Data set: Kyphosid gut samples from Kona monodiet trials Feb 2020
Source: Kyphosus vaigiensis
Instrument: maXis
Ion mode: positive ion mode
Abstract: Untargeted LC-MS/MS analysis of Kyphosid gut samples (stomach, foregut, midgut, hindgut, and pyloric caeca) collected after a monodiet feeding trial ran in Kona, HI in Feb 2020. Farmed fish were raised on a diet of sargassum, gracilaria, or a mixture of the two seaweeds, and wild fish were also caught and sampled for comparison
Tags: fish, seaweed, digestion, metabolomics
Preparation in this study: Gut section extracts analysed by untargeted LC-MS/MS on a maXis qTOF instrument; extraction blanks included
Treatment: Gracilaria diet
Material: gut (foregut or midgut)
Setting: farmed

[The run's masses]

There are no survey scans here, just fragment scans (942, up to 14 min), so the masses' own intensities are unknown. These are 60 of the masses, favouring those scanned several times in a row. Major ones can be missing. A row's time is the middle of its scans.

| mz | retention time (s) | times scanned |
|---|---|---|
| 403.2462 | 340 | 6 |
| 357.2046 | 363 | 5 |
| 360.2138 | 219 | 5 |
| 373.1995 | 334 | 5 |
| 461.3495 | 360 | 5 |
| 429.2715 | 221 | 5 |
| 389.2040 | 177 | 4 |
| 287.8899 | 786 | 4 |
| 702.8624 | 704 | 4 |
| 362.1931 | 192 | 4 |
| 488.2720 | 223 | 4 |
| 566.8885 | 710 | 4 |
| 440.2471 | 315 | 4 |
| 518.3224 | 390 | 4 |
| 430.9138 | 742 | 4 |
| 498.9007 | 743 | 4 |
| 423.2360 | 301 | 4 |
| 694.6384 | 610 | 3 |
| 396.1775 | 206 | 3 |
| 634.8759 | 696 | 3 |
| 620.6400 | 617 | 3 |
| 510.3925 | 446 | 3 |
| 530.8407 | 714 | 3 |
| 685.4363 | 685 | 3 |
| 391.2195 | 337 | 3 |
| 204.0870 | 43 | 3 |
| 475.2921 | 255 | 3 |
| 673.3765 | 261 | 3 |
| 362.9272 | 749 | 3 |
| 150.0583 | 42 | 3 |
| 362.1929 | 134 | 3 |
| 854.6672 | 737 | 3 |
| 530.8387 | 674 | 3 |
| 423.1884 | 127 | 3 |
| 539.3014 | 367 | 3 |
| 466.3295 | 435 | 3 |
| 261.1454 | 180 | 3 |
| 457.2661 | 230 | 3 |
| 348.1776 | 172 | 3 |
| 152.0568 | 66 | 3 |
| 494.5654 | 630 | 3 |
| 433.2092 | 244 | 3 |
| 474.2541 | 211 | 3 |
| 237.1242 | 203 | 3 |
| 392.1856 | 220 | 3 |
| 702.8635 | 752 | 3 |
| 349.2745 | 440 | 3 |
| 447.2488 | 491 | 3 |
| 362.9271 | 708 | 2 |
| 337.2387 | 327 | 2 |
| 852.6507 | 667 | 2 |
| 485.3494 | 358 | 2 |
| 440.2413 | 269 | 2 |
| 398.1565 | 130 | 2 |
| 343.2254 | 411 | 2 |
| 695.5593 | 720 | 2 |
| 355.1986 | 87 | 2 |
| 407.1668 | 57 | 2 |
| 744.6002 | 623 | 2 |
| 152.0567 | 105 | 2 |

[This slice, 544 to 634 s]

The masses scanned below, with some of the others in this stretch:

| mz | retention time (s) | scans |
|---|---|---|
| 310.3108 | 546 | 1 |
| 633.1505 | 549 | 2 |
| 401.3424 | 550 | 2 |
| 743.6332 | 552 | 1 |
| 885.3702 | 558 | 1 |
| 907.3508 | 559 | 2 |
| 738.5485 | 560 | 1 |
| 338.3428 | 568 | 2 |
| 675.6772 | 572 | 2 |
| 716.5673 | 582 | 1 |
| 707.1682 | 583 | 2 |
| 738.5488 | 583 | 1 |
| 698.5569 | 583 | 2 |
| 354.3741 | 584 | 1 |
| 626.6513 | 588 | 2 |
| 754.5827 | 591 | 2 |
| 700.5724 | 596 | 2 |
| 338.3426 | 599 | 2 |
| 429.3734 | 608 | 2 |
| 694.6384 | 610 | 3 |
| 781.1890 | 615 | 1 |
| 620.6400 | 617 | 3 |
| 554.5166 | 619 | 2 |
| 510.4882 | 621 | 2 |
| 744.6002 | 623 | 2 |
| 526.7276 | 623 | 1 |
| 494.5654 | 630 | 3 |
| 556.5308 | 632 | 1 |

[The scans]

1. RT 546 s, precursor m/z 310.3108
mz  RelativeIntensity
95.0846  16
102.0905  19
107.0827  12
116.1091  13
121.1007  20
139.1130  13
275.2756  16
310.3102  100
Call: Ion formula probably C20H40NO+. (p = 0.72).
Fragment ions:
310.3102 precursor
121.1007 C9H13+
102.0905 C5H12NO+
95.0846 C7H11+

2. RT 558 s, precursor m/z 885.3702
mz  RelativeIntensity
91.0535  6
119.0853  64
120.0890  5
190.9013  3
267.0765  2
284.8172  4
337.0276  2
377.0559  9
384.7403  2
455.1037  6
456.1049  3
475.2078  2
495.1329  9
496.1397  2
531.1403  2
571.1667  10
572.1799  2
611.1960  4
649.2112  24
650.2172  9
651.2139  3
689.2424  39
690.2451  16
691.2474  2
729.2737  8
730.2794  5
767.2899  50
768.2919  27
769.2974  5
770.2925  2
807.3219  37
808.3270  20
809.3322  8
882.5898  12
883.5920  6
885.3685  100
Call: [M+H]+ of C53H58O8P2; best candidate, uncertain: CC(C)(c1ccccc1)c1ccc(OP2(=O)OCC3(CO2)COP(=O)(Oc2ccc(C(C)(C)c4ccccc4)cc2C(C)(C)c2ccccc2)OC3)c(C(C)(C)c2ccccc2)c1. (p = 0.55).
Candidates for C53H58O8P2 [M+H]+, with the chance of each:
CC(C)(c1ccccc1)c1ccc(OP2(=O)OCC3(CO2)COP(=O)(Oc2ccc(C(C)(C)c4ccccc4)cc2C(C)(C)c2ccccc2)OC3)c(C(C)(C)c2ccccc2)c1 (0.55)
none of these (0.45)
Fragment ions:
885.3685 precursor
808.3270 C47H54O8P2+•
807.3219 C47H53O8P2+ loss of C6H6
768.2919 C51H46O3P2+•
729.2737 C41H47O8P2+
571.1667 C36H28O5P+
119.0853 C9H11+
91.0535 C7H7+

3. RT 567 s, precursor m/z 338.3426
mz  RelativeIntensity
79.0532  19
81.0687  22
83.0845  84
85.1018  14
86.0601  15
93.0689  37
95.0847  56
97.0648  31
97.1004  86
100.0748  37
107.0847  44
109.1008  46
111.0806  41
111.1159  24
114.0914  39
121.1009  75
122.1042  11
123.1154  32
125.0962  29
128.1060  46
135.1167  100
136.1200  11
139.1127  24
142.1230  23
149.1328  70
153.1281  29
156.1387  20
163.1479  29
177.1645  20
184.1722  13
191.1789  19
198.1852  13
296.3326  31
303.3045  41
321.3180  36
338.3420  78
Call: C22H44NO+; most likely C22H43NO as [M+H]+. No structure assigned. (p = 0.96).
Fragment ions:
338.3420 precursor
303.3045 C22H39+ loss of H2O + NH3
198.1852 C12H24NO+
163.1479 C12H19+
156.1387 C9H18NO+
149.1328 C11H17+
142.1230 C8H16NO+
135.1167 C10H15+
128.1060 C7H14NO+
125.0962 C8H13O+
121.1009 C9H13+
114.0914 C6H12NO+
111.1159 C8H15+
111.0806 C7H11O+
109.1008 C8H13+
107.0847 C8H11+
100.0748 C5H10NO+
97.1004 C7H13+
97.0648 C6H9O+
95.0847 C7H11+
93.0689 C7H9+
86.0601 C4H8NO+
85.1018 C6H13+
83.0845 C6H11+
81.0687 C6H9+
79.0532 C6H7+

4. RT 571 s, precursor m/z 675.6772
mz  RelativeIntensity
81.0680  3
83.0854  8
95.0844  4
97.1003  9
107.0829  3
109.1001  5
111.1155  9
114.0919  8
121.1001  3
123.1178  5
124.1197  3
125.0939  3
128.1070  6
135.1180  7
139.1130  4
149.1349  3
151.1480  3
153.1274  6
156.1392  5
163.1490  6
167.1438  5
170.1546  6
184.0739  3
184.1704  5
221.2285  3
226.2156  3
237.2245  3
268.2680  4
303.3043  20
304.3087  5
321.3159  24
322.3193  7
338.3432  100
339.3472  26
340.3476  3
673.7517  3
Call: Comes out with scan 3, and together they fit one molecule, C22H43NO, as [M+H]+ there and [2M+H]+ here. The ion is then C44H87N2O2+.

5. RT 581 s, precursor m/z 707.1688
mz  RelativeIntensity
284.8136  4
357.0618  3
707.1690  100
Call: Likely siloxane background ion. A better scan would help confirm this. (p = 0.93)

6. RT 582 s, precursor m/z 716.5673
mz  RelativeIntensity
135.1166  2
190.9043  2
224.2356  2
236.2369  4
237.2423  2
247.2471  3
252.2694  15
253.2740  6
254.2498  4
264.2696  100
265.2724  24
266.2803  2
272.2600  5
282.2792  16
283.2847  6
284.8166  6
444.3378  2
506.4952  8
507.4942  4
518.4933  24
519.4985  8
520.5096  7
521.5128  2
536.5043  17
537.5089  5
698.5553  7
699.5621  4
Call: The ion is C40H78NO9+. A better scan would help confirm this.

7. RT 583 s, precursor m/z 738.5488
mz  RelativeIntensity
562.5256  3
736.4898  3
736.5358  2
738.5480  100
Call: Ion formula probably C40H77NNaO9+. A better scan would help confirm this.

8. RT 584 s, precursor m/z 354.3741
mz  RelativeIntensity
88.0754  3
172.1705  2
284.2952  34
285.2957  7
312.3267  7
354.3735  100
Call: C23H48NO+; most likely C23H47NO as [M+H]+. No structure assigned. (p = 0.82).
Candidates for C23H47NO [M+H]+, with the chance of each:
amylamine-C18:0, CCCCCCCCCCCCCCCCCC(=O)NCCCCC (0.11)
N-(3-methylbutyl)octadecanamide, CCCCCCCCCCCCCCCCCC(=O)NCCC(C)C (0.07)
none of these (0.82)
Fragment ions:
354.3735 precursor
312.3267 C20H42NO+ loss of C3H6
284.2952 C18H38NO+ loss of C5H10
88.0754 C4H10NO+

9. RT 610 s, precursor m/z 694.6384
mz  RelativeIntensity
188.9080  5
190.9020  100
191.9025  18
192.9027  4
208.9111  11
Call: Likely inorganic or metal-containing ion. (p = 0.80)

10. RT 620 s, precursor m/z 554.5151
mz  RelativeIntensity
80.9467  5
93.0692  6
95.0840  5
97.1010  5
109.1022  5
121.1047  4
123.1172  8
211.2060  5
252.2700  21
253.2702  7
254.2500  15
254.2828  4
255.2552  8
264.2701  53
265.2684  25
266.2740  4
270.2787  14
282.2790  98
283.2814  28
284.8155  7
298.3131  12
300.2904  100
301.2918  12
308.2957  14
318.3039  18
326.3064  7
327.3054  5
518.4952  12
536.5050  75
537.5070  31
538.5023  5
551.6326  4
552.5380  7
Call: Probably Cer 34:1;O3, C34H67NO4, as [M+H]+. (p = 0.76).
Fragment ions:
536.5050 C34H66NO3+ loss of H2O
300.2904 C18H38NO2+
282.2790 C18H36NO+
270.2787 C17H36NO+
211.2060 C14H27O+
123.1172 C9H15+
97.1010 C7H13+
93.0692 C7H9+

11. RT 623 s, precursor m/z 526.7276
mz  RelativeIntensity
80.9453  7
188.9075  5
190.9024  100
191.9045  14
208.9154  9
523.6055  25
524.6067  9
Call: Likely inorganic or metal-containing ion. (p = 0.80)

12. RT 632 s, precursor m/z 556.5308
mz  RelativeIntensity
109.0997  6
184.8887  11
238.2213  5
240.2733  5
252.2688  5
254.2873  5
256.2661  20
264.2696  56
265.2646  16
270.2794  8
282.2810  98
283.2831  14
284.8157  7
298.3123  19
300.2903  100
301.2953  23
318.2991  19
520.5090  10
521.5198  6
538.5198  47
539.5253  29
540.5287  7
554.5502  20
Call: The ion is C34H70NO4+. A better scan would help confirm this.

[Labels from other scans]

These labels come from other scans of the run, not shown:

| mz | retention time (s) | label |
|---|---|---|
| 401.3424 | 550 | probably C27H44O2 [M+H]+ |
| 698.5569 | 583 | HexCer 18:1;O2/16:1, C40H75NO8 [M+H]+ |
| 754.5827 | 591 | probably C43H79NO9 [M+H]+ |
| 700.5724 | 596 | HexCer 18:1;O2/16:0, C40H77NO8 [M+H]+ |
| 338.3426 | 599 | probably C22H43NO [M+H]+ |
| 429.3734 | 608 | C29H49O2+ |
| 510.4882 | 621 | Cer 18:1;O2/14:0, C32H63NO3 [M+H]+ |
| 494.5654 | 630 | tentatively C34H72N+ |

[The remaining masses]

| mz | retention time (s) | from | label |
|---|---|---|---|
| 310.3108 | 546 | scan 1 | tentatively C20H40NO+ |
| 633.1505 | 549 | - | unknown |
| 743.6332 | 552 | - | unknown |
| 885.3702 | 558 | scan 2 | tentatively CC(C)(c1ccccc1)c1ccc(OP2(=O)OCC3(CO2)COP(=O)(Oc2ccc(C(C)(C)c4ccccc4)cc2C(C)(C)c2ccccc2)OC3)c(C(C)(C)c2ccccc2)c1, C53H58O8P2 [M+H]+, usually a lab contaminant |
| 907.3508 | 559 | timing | probably [M+Na]+ of the molecule that gives 885.3702 (C53H58O8P2), usually a lab contaminant |
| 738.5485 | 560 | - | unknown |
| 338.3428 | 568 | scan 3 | probably C22H43NO [M+H]+ |
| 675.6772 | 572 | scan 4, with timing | probably [2M+H]+ of the molecule that gives 338.3428 (C22H43NO) |
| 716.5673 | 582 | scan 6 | probably C40H78NO9+ |
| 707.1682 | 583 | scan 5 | probably a siloxane background ion |
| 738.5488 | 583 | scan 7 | tentatively C40H77NNaO9+ |
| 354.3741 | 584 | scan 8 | probably C23H47NO [M+H]+ |
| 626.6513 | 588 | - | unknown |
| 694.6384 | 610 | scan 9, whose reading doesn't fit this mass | unknown |
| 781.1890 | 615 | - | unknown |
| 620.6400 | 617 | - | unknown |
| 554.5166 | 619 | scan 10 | likely Cer 34:1;O3, C34H67NO4 [M+H]+ |
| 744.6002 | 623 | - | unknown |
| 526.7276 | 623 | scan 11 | probably an inorganic or metal-containing ion |
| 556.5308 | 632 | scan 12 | probably C34H70NO4+ |

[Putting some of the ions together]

- At 558 s, 2 masses probably come from one molecule, tentatively CC(C)(c1ccccc1)c1ccc(OP2(=O)OCC3(CO2)COP(=O)(Oc2ccc(C(C)(C)c4ccccc4)cc2C(C)(C)c2ccccc2)OC3)c(C(C)(C)c2ccccc2)c1 (C53H58O8P2), usually a lab contaminant: 885.3702 [M+H]+ and 907.3508 [M+Na]+.
- At 568 s, 2 masses probably come from one molecule, C22H43NO: 338.3428 [M+H]+ and 675.6772 [2M+H]+.